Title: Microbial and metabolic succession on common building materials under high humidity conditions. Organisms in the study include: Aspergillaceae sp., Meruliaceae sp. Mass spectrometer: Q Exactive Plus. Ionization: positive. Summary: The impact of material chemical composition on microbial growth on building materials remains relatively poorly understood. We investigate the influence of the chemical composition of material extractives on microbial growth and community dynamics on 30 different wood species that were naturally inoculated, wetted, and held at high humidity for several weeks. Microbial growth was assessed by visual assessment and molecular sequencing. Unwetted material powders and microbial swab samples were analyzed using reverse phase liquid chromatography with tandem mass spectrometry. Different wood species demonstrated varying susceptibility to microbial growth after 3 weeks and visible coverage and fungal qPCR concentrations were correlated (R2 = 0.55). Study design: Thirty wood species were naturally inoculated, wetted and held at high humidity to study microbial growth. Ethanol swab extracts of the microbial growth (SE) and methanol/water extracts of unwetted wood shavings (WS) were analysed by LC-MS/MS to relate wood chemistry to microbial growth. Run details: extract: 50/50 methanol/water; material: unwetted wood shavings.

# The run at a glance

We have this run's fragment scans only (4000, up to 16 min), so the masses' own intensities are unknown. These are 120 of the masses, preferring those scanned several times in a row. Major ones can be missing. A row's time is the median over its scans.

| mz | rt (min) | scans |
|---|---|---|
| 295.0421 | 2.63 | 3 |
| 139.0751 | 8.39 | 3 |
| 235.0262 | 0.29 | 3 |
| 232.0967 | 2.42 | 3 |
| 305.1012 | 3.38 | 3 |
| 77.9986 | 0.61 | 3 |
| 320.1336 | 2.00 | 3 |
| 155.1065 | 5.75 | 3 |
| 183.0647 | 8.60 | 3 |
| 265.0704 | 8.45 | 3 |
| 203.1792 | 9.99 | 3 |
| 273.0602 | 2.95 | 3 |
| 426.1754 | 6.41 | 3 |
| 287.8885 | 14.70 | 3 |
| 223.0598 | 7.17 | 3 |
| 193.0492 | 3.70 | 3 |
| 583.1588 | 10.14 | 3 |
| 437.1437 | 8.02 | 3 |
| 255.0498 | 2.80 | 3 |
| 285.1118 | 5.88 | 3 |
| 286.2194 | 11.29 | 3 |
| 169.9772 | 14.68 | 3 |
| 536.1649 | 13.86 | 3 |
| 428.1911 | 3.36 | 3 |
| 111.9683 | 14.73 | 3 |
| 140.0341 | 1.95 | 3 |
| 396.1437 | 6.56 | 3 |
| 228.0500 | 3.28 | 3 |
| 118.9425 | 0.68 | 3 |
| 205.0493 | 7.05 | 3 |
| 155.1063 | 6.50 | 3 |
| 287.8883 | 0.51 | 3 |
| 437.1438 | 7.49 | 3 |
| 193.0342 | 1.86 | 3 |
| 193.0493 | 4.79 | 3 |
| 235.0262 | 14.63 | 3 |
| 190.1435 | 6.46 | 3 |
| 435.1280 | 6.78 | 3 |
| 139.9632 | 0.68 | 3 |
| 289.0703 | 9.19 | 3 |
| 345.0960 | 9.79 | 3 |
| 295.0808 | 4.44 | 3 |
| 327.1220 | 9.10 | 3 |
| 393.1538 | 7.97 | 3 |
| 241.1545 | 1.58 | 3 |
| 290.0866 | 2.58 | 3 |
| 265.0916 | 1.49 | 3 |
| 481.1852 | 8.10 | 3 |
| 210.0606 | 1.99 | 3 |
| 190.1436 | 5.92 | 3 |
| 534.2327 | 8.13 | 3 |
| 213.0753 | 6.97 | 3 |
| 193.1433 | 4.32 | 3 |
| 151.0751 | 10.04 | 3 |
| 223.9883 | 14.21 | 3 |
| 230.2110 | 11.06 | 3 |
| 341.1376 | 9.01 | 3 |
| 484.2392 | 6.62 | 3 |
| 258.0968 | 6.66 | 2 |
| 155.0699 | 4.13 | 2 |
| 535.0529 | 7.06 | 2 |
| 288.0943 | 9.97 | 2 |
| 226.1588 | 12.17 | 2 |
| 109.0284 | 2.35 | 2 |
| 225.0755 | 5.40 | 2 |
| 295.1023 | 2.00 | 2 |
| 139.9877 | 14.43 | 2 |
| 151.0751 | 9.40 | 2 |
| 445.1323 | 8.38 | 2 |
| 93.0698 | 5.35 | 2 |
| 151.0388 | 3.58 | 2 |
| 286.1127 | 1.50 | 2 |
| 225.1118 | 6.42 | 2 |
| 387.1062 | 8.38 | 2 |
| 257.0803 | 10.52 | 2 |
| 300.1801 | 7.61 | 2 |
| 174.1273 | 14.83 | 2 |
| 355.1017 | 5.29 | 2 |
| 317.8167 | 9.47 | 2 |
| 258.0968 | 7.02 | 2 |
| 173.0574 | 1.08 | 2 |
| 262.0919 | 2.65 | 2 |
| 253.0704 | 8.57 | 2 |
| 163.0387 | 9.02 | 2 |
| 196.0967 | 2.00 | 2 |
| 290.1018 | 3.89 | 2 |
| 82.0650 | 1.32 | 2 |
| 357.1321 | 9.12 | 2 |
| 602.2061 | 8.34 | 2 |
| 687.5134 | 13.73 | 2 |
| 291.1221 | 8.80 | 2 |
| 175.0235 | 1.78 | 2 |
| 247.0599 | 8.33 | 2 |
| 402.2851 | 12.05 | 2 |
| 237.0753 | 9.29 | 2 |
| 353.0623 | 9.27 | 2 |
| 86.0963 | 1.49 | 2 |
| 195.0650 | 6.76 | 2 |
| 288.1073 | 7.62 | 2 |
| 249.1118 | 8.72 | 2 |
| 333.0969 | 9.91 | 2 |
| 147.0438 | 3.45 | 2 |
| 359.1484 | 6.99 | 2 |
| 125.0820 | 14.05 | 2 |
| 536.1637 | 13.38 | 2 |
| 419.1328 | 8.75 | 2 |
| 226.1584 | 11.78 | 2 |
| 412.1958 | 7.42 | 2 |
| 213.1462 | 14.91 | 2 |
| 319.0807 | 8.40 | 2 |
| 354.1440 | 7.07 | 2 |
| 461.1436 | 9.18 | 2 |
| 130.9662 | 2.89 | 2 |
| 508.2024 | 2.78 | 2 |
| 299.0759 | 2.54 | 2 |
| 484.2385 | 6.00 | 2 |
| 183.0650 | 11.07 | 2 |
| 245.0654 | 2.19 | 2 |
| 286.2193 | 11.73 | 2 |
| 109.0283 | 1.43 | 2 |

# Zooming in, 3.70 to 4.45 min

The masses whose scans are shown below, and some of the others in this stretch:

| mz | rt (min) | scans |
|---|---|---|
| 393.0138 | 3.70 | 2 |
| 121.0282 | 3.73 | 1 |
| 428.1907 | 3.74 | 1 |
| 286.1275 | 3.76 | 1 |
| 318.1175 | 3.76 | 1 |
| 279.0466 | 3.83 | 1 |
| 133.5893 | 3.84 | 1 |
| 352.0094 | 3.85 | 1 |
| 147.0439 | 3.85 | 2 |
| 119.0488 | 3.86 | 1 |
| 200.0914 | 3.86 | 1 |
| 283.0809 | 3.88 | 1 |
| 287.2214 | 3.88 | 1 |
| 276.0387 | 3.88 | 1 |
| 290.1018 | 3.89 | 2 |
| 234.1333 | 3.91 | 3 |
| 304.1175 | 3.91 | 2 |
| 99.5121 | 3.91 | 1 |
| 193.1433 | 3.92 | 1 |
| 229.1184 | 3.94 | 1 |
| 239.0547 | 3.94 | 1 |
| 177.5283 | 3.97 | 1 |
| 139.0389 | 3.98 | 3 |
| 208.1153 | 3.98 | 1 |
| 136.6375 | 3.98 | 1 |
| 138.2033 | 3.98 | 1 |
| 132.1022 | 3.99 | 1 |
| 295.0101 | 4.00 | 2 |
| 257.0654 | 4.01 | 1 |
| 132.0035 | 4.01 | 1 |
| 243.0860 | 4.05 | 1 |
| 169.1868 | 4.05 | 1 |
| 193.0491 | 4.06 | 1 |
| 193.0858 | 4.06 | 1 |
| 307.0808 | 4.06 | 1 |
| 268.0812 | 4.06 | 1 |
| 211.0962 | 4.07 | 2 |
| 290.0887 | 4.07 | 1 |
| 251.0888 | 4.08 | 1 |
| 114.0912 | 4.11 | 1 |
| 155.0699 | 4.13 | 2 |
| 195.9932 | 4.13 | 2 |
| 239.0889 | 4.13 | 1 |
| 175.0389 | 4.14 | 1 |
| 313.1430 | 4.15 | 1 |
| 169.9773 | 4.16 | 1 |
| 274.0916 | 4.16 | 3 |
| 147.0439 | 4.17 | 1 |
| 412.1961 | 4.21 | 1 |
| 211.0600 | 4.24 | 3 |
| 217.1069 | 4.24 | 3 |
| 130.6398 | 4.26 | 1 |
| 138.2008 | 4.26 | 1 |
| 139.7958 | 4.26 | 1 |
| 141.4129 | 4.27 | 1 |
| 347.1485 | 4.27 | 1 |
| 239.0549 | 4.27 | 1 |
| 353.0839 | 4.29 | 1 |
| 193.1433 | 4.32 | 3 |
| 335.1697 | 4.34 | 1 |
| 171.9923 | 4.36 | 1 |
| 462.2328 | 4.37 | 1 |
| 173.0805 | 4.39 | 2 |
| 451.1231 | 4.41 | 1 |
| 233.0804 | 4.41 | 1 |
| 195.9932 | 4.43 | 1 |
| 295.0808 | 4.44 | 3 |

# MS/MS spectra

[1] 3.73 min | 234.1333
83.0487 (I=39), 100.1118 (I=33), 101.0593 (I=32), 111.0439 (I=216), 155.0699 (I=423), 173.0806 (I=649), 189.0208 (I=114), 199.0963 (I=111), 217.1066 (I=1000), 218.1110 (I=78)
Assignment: Ion formula C10H20NO5+; adduct and structure open. (p = 1.00).
Peaks: 111.0439: C6H7O2+; 155.0699: C8H11O3+; 173.0806: C8H13O4+; 199.0963: C10H15O4+; 217.1066: C10H17O5+

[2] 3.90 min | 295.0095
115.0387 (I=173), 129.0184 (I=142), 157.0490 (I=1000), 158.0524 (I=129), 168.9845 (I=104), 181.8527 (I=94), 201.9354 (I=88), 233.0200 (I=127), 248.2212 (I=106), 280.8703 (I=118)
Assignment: No confident formula. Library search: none.

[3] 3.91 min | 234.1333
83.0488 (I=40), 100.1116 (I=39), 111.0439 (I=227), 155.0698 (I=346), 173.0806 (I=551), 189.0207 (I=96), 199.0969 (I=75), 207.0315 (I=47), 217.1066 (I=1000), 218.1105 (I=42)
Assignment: Ion formula C10H20NO5+; adduct and structure open. (p = 1.00).
Peaks: 83.0488: C5H7O+; 111.0439: C6H7O2+; 155.0698: C8H11O3+; 173.0806: C8H13O4+; 199.0969: C10H15O4+; 217.1066: C10H17O5+

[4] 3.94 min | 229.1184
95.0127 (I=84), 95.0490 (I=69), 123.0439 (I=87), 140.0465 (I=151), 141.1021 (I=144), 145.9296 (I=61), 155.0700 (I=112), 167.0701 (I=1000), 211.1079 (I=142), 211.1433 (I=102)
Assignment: Tentative composition C10H17N2O4+. (p = 0.84).
Peaks: 95.0127: C5H3O2+; 95.0490: C6H7O+; 123.0439: C7H7O2+; 140.0465: C7H8O3+•; 141.1021: C7H13N2O+; 155.0700: C8H11O3+; 167.0701: C9H11O3+; 211.1079: C10H15N2O3+

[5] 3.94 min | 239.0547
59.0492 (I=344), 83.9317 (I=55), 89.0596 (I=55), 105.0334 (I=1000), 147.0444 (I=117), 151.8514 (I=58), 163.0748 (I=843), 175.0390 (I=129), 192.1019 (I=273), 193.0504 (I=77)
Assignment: Likely formula C11H10O6 ([M+H]+, ion C11H11O6+). (p = 0.97).
Possible structures for C11H10O6 [M+H]+ (probability): 2-benzoyl-2-hydroxybutanedioic acid, O=C(O)CC(O)(C(=O)O)C(=O)c1ccccc1 (19%); 2-hydroxy-4-oxo-2-phenylpentanedioic acid, O=C(O)C(=O)CC(O)(C(=O)O)c1ccccc1 (3%); something else (78%)
Peaks: 59.0492: C3H7O+; 105.0334: C7H5O+; 147.0444: C9H7O2+; 175.0390: C10H7O3+

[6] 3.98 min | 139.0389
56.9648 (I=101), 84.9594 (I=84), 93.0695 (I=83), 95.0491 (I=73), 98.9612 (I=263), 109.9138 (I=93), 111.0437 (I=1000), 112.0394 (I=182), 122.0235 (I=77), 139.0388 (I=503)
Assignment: Tentatively 3,4-Dihydroxybenzaldehyde, O=Cc1ccc(O)c(O)c1 (C7H6O3, [M+H]+). (p = 0.57).
Possible structures for C7H6O3 [M+H]+ (probability): 3,4-Dihydroxybenzaldehyde, O=Cc1ccc(O)c(O)c1 (57%); 2,3-Dihydroxybenzaldehyde, O=Cc1cccc(O)c1O (6%); 2,5-Dihydroxybenzaldehyde, O=Cc1cc(O)ccc1O (4%); something else (33%)
Peaks: 95.0491: C6H7O+; 111.0437: C6H7O2+; 139.0388: C7H7O3+ precursor

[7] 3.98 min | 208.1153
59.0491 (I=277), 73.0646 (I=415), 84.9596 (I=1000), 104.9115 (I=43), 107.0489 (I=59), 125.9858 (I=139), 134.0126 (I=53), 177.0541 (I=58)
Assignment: No confident formula. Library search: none.

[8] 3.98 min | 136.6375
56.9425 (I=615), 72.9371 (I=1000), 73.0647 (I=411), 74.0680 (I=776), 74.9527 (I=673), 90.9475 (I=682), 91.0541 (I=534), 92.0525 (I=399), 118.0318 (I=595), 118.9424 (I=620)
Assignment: No confident formula. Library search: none.

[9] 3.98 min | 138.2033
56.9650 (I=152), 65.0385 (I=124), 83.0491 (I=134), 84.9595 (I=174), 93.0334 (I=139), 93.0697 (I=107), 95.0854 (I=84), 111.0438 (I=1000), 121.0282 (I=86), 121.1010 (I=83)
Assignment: No confident formula. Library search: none.

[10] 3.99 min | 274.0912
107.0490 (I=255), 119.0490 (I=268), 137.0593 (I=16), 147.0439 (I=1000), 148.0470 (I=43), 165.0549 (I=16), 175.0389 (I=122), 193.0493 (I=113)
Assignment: Tentatively Piscidic Acid, O=C(O)C(O)C(O)(Cc1ccc(O)cc1)C(=O)O (C11H12O7, [M+NH4]+). (p = 0.51).
Possible structures for C11H12O7 [M+NH4]+ (probability): Piscidic Acid, O=C(O)C(O)C(O)(Cc1ccc(O)cc1)C(=O)O (51%); O=C(O)Cc1ccc(O)c(C(O)C(O)C(=O)O)c1 (5%); something else (44%)
Peaks: 107.0490: C7H7O+; 119.0490: C8H7O+; 147.0439: C9H7O2+; 175.0389: C10H7O3+; 193.0493: C10H9O4+

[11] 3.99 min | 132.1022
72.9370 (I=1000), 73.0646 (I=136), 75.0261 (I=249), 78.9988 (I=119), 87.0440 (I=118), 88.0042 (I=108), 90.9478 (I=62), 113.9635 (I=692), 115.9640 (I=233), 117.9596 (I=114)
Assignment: Tentative composition C6H14NO2+. Another ion of the same compound would help confirm this. Some main peaks are unassigned, so the spectrum may be mixed.

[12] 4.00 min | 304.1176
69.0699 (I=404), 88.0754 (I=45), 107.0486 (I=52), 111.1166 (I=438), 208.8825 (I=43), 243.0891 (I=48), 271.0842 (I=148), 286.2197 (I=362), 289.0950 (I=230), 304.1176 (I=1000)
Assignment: Low-mass fragments fit 88.0754 C4H10NO+, 69.0699 C5H9+. No confident formula. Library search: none.

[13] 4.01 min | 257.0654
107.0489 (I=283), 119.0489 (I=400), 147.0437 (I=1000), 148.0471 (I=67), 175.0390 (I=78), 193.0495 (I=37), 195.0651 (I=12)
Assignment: Ion formula C11H13O7+; adduct and structure open. (p = 1.00).
Peaks: 107.0489: C7H7O+; 119.0489: C8H7O+; 147.0437: C9H7O2+; 175.0390: C10H7O3+

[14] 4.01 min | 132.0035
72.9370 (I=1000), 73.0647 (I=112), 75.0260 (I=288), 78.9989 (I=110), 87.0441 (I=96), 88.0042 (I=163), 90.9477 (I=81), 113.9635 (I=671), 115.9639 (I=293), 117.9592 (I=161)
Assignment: No confident formula. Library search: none.

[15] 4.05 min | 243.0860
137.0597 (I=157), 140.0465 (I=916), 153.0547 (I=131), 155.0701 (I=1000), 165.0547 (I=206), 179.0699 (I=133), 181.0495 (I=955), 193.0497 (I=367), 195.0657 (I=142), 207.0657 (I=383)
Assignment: Likely formula C11H14O6 ([M+H]+, ion C11H15O6+). (p = 0.96).
Possible structures for C11H14O6 [M+H]+ (probability): 2,3-dihydroxy-1-(4-hydroxy-3,5-dimethoxyphenyl)propan-1-one, COc1cc(C(=O)C(O)CO)cc(OC)c1O (48%); methyl 2-hydroxy-2-(4-hydroxy-3,5-dimethoxyphenyl)acetate, COC(=O)C(O)c1cc(OC)c(O)c(OC)c1 (4%); something else (48%)
Peaks: 137.0597: C8H9O2+; 140.0465: C7H8O3+•; 153.0547: C8H9O3+; 155.0701: C8H11O3+; 165.0547: C9H9O3+; 179.0699: C10H11O3+; 181.0495: C9H9O4+; 193.0497: C10H9O4+; 195.0657: C10H11O4+; 207.0657: C11H11O4+

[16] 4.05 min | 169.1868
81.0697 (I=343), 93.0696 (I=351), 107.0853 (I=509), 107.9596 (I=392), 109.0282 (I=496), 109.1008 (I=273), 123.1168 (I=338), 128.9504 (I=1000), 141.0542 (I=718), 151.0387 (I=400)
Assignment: No confident formula. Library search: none.

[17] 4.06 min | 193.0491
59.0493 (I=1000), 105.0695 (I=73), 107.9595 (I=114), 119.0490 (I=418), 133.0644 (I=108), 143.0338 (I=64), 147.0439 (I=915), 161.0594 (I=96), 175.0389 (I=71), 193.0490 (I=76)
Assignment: Ion formula C10H9O4+; adduct and structure open. (p = 1.00).
Peaks: 105.0695: C8H9+; 119.0490: C8H7O+; 143.0338: C6H7O4+; 147.0439: C9H7O2+; 175.0389: C10H7O3+; 193.0490: C10H9O4+ precursor

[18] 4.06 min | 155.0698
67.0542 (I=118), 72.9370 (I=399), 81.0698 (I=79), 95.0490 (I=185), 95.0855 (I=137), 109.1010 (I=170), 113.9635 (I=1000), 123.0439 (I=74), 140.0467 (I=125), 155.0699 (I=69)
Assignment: Ion formula C8H11O3+; adduct and structure open. Possibly formed in the source. Some main peaks are unassigned, so the spectrum may be mixed.

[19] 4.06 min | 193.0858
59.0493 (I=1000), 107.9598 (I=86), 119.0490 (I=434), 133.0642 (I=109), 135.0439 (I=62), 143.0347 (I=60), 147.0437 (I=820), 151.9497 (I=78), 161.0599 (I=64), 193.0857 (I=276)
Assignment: Ion formula C11H13O3+; adduct and structure open. (p = 0.99).
Peaks: 59.0493: C3H7O+; 119.0490: C8H7O+; 133.0642: C9H9O+; 135.0439: C8H7O2+; 147.0437: C9H7O2+; 161.0599: C10H9O2+; 193.0857: C11H13O3+ precursor

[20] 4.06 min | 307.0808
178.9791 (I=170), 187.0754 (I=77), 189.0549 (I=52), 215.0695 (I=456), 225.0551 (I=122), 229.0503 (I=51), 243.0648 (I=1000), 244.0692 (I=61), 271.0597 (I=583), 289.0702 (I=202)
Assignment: Ion formula C15H15O7+; adduct and structure open. (p = 1.00).
Peaks: 187.0754: C12H11O2+; 189.0549: C11H9O3+; 215.0695: C13H11O3+; 225.0551: C14H9O3+; 229.0503: C13H9O4+; 243.0648: C14H11O4+; 271.0597: C15H11O5+; 289.0702: C15H13O6+

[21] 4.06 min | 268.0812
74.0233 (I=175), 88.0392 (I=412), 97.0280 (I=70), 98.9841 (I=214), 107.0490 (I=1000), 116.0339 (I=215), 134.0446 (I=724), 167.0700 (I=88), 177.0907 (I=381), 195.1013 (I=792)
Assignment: Likely formula C12H13NO6 ([M+H]+, ion C12H14NO6+). (p = 1.00). Likely class: Carboxylic acids and derivatives.
Possible structures for C12H13NO6 [M+H]+ (probability): 2-[[2-(4-hydroxyphenyl)acetyl]amino]butanedioic acid, O=C(O)CC(NC(=O)Cc1ccc(O)cc1)C(=O)O (in silico) (16%); something else (84%)
Peaks: 74.0233: C2H4NO2+; 88.0392: C3H6NO2+; 97.0280: C5H5O2+; 107.0490: C7H7O+; 116.0339: C4H6NO3+; 134.0446: C4H8NO4+; 167.0700: C9H11O3+; 177.0907: C11H13O2+

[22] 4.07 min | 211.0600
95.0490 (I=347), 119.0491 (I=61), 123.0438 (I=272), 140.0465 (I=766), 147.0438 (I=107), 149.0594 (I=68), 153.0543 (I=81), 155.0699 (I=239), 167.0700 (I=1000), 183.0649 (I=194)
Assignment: Likely formula C10H10O5 ([M+H]+, ion C10H11O5+). (p = 0.92).
Possible structures for C10H10O5 [M+H]+ (probability): 2-(4-hydroxy-3,5-dimethoxyphenyl)-2-oxoacetaldehyde, COc1cc(C(=O)C=O)cc(OC)c1O (10%); COc1cc(C=O)cc(OC)c1OC=O (in silico) (9%); COc1cc(C=O)c(C=O)c(OC)c1O (in silico) (3%); something else (78%)
Peaks: 95.0490: C6H7O+; 119.0491: C8H7O+; 123.0438: C7H7O2+; 140.0465: C7H8O3+•; 147.0438: C9H7O2+; 149.0594: C9H9O2+; 153.0543: C8H9O3+; 155.0699: C8H11O3+; 167.0700: C9H11O3+; 183.0649: C9H11O4+

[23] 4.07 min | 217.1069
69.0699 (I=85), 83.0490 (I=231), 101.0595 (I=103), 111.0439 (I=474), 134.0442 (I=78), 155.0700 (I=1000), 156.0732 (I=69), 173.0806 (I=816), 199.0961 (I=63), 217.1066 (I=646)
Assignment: Ion formula C10H17O5+; adduct and structure open. (p = 0.99).
Peaks: 69.0699: C5H9+; 83.0490: C5H7O+; 101.0595: C5H9O2+; 111.0439: C6H7O2+; 155.0700: C8H11O3+; 173.0806: C8H13O4+; 199.0961: C10H15O4+; 217.1066: C10H17O5+ precursor

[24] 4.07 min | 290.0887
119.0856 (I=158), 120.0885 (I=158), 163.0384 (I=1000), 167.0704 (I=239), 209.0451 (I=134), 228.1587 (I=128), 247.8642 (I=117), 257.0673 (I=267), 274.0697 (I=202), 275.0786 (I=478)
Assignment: Low-mass fragments fit 119.0856 C9H11+. No confident formula. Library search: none.

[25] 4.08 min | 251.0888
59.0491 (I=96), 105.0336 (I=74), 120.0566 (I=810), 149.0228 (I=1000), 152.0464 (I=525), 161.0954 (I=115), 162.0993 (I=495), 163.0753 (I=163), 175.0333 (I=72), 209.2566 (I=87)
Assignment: Tentative composition C11H16NaO5+. Another ion of the same compound would help confirm this. (p = 0.68).
Peaks: 59.0491: C3H7O+; 105.0336: C7H5O+; 120.0566: C8H8O+•; 149.0228: C8H5O3+; 152.0464: C8H8O3+•; 163.0753: C10H11O2+

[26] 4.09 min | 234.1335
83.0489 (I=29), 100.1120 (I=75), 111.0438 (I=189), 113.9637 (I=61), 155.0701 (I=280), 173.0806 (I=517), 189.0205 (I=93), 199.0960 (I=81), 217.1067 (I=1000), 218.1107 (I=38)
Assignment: Ion formula C10H20NO5+; adduct and structure open. (p = 1.00).
Peaks: 111.0438: C6H7O2+; 155.0701: C8H11O3+; 173.0806: C8H13O4+; 199.0960: C10H15O4+; 217.1067: C10H17O5+

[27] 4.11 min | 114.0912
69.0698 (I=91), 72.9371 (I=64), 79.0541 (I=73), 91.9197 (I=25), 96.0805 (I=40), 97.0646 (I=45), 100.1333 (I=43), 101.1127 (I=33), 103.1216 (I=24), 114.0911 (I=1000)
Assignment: Likely formula C6H11NO ([M+H]+, ion C6H12NO+).

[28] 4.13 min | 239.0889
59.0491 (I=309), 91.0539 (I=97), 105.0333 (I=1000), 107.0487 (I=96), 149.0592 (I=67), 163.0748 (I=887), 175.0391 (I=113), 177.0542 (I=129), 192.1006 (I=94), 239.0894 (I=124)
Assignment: Tentatively Lactone G (AA-DEG), O=C1CCCCC(=O)OCCOCCO1 (C10H16O5, [M+Na]+). Another ion of the same compound would help confirm this. (p = 0.58).
Peaks: 59.0491: C3H7O+; 91.0539: C7H7+; 105.0333: C7H5O+; 107.0487: C7H7O+; 149.0592: C9H9O2+; 163.0748: C10H11O2+; 239.0894: C10H16NaO5+ precursor

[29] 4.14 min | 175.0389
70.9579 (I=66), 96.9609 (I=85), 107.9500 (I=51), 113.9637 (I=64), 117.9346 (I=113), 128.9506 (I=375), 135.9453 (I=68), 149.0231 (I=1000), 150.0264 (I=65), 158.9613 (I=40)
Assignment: Tentative composition C10H7O3+. (p = 0.81).
Peaks: 149.0231: C8H5O3+

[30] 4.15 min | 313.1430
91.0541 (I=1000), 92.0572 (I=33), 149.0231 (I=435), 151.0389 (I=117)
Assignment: Benzyl butyl phthalate, CCCCOC(=O)c1ccccc1C(=O)OCc1ccccc1 or a close isomer (C19H20O4, [M+H]+). (p = 0.97).
Possible structures for C19H20O4 [M+H]+ (probability): Benzyl butyl phthalate, CCCCOC(=O)c1ccccc1C(=O)OCc1ccccc1 (48%); something else (52%)
Peaks: 91.0541: C7H7+; 149.0231: C8H5O3+; 151.0389: C8H7O3+

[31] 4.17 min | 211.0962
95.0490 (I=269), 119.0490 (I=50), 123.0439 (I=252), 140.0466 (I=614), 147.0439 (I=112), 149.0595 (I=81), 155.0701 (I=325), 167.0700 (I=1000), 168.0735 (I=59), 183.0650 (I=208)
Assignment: Ion formula C11H15O4+; adduct and structure open. (p = 1.00).
Peaks: 95.0490: C6H7O+; 119.0490: C8H7O+; 123.0439: C7H7O2+; 140.0466: C7H8O3+•; 147.0439: C9H7O2+; 149.0595: C9H9O2+; 155.0701: C8H11O3+; 167.0700: C9H11O3+; 183.0650: C9H11O4+

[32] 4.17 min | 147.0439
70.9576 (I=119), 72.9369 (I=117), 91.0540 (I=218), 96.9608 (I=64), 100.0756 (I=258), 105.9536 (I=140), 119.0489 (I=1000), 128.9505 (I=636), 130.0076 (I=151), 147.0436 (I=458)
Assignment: Ion formula C9H7O2+; adduct and structure open. This scan alone may not settle the call.

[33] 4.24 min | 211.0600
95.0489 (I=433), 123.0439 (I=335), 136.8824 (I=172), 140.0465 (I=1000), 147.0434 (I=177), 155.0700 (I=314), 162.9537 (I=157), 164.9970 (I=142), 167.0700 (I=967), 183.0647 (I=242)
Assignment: Ion formula C10H11O5+; adduct and structure open. (p = 1.00).
Peaks: 95.0489: C6H7O+; 123.0439: C7H7O2+; 140.0465: C7H8O3+•; 147.0434: C9H7O2+; 155.0700: C8H11O3+; 167.0700: C9H11O3+; 183.0647: C9H11O4+

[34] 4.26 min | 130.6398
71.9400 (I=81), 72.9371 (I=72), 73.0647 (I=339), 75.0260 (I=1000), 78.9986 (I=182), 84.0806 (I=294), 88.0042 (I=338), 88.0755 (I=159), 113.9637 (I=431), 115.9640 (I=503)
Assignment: No confident formula. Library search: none.

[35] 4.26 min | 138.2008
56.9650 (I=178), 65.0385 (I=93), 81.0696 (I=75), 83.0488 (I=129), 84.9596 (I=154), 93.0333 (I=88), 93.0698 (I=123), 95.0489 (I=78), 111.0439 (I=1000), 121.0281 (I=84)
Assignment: No confident formula. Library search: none.

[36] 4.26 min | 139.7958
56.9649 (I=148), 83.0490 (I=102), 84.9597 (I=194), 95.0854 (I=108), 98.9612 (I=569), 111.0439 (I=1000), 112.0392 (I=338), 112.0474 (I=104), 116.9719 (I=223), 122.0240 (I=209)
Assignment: No confident formula. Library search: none.

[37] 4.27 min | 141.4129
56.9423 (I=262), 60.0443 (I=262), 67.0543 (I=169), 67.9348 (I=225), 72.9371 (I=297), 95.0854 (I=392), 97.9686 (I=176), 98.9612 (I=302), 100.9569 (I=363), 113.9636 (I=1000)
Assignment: No confident formula. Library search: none.

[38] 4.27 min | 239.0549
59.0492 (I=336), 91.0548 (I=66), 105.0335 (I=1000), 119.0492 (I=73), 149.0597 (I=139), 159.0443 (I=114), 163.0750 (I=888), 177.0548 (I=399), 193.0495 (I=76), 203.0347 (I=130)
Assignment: Likely formula C11H10O6 ([M+H]+, ion C11H11O6+). (p = 0.94).
Possible structures for C11H10O6 [M+H]+ (probability): 2-benzoyl-2-hydroxybutanedioic acid, O=C(O)CC(O)(C(=O)O)C(=O)c1ccccc1 (15%); something else (85%)
Peaks: 59.0492: C3H7O+; 91.0548: C7H7+; 105.0335: C7H5O+; 119.0492: C8H7O+; 149.0597: C9H9O2+; 159.0443: C10H7O2+; 177.0548: C10H9O3+; 193.0495: C10H9O4+

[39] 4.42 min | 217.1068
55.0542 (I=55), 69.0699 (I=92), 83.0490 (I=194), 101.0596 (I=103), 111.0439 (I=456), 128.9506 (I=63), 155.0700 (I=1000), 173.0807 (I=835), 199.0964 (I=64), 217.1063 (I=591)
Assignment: Ion formula C10H17O5+; adduct and structure open. (p = 0.99).
Peaks: 55.0542: C4H7+; 69.0699: C5H9+; 83.0490: C5H7O+; 101.0596: C5H9O2+; 111.0439: C6H7O2+; 155.0700: C8H11O3+; 173.0807: C8H13O4+; 199.0964: C10H15O4+; 217.1063: C10H17O5+ precursor

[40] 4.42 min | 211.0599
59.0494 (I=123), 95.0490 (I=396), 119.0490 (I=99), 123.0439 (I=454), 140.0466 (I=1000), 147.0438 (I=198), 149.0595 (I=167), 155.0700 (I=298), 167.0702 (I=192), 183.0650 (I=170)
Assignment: Ion formula C10H11O5+; adduct and structure open. (p = 1.00).
Peaks: 59.0494: C3H7O+; 95.0490: C6H7O+; 119.0490: C8H7O+; 123.0439: C7H7O2+; 140.0466: C7H8O3+•; 147.0438: C9H7O2+; 149.0595: C9H9O2+; 155.0700: C8H11O3+; 167.0702: C9H11O3+; 183.0650: C9H11O4+

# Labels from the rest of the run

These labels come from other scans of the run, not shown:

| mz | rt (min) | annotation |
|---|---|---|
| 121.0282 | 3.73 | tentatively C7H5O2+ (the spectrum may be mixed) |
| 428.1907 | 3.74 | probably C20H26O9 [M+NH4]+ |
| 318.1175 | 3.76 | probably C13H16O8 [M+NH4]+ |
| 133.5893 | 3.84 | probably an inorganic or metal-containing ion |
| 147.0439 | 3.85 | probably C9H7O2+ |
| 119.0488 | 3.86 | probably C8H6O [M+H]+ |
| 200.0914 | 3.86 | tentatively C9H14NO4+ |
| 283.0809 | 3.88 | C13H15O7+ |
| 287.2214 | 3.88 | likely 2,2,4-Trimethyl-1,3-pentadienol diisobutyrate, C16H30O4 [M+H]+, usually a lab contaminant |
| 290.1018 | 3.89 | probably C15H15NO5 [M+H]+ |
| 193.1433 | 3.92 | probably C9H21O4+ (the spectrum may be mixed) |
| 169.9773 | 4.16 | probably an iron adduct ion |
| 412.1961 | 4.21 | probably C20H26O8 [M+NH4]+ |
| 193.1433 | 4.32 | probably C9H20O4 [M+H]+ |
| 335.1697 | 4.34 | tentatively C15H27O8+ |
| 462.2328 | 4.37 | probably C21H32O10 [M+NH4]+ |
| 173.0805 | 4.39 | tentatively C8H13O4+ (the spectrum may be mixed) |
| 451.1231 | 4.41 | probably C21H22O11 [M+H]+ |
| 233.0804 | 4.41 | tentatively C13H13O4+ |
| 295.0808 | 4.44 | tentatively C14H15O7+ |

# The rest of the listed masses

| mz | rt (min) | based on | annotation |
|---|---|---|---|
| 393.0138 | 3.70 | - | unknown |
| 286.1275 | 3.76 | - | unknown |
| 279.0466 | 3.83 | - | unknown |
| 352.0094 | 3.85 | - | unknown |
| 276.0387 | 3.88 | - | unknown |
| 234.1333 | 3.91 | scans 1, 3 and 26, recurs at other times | C10H20NO5+ (perhaps background, or a peak's tail) |
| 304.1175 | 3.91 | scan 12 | unknown |
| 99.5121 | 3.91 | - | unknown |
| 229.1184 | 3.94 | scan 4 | tentatively C10H17N2O4+ |
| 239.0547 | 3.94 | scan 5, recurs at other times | probably C11H10O6 [M+H]+ (perhaps background, or a peak's tail) |
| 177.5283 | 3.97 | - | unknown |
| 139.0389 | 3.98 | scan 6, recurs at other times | tentatively 3,4-Dihydroxybenzaldehyde, C7H6O3 [M+H]+ (perhaps background, or a peak's tail) |
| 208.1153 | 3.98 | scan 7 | unknown |
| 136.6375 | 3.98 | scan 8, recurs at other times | unknown (perhaps background, or a peak's tail) |
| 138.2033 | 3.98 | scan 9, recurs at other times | unknown (perhaps background, or a peak's tail) |
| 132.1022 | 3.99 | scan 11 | tentatively C6H14NO2+ (the spectrum may be mixed) |
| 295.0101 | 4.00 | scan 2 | unknown |
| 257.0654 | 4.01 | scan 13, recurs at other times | C11H13O7+ (perhaps background, or a peak's tail) |
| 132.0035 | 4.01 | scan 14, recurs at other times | unknown (perhaps background, or a peak's tail) |
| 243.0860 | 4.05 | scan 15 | probably C11H14O6 [M+H]+ |
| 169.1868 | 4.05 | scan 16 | unknown |
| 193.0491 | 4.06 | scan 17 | C10H9O4+ |
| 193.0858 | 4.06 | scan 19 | C11H13O3+ |
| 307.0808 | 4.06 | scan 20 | C15H15O7+ |
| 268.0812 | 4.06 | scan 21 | probably C12H13NO6 [M+H]+ |
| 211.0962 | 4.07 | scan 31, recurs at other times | C11H15O4+ (perhaps background, or a peak's tail) |
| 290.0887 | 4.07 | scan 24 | unknown |
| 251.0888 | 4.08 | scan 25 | tentatively C11H16NaO5+ |
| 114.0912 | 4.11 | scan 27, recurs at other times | probably C6H11NO [M+H]+ (perhaps background, or a peak's tail) |
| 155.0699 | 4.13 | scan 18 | probably C8H11O3+ (the spectrum may be mixed) |
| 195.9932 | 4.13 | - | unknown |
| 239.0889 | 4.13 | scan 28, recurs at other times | tentatively Lactone G (AA-DEG), C10H16O5 [M+Na]+, usually a lab contaminant (perhaps background, or a peak's tail) |
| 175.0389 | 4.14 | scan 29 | tentatively C10H7O3+ |
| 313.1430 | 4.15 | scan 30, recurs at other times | Benzyl butyl phthalate or an isomer, C19H20O4 [M+H]+, usually a lab contaminant (perhaps background, or a peak's tail) |
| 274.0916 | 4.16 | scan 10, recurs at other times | tentatively Piscidic Acid, C11H12O7 [M+NH4]+ (perhaps background, or a peak's tail) |
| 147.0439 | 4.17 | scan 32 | probably C9H7O2+ |
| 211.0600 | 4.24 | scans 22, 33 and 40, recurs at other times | probably C10H10O5 [M+H]+ (perhaps background, or a peak's tail) |
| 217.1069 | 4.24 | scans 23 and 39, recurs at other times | C10H17O5+ (perhaps background, or a peak's tail) |
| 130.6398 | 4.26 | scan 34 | unknown |
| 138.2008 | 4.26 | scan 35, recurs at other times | unknown (perhaps background, or a peak's tail) |
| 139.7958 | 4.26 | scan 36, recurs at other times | unknown (perhaps background, or a peak's tail) |
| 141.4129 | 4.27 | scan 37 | unknown |
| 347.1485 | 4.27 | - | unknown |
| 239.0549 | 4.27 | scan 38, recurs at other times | probably C11H10O6 [M+H]+ (perhaps background, or a peak's tail) |
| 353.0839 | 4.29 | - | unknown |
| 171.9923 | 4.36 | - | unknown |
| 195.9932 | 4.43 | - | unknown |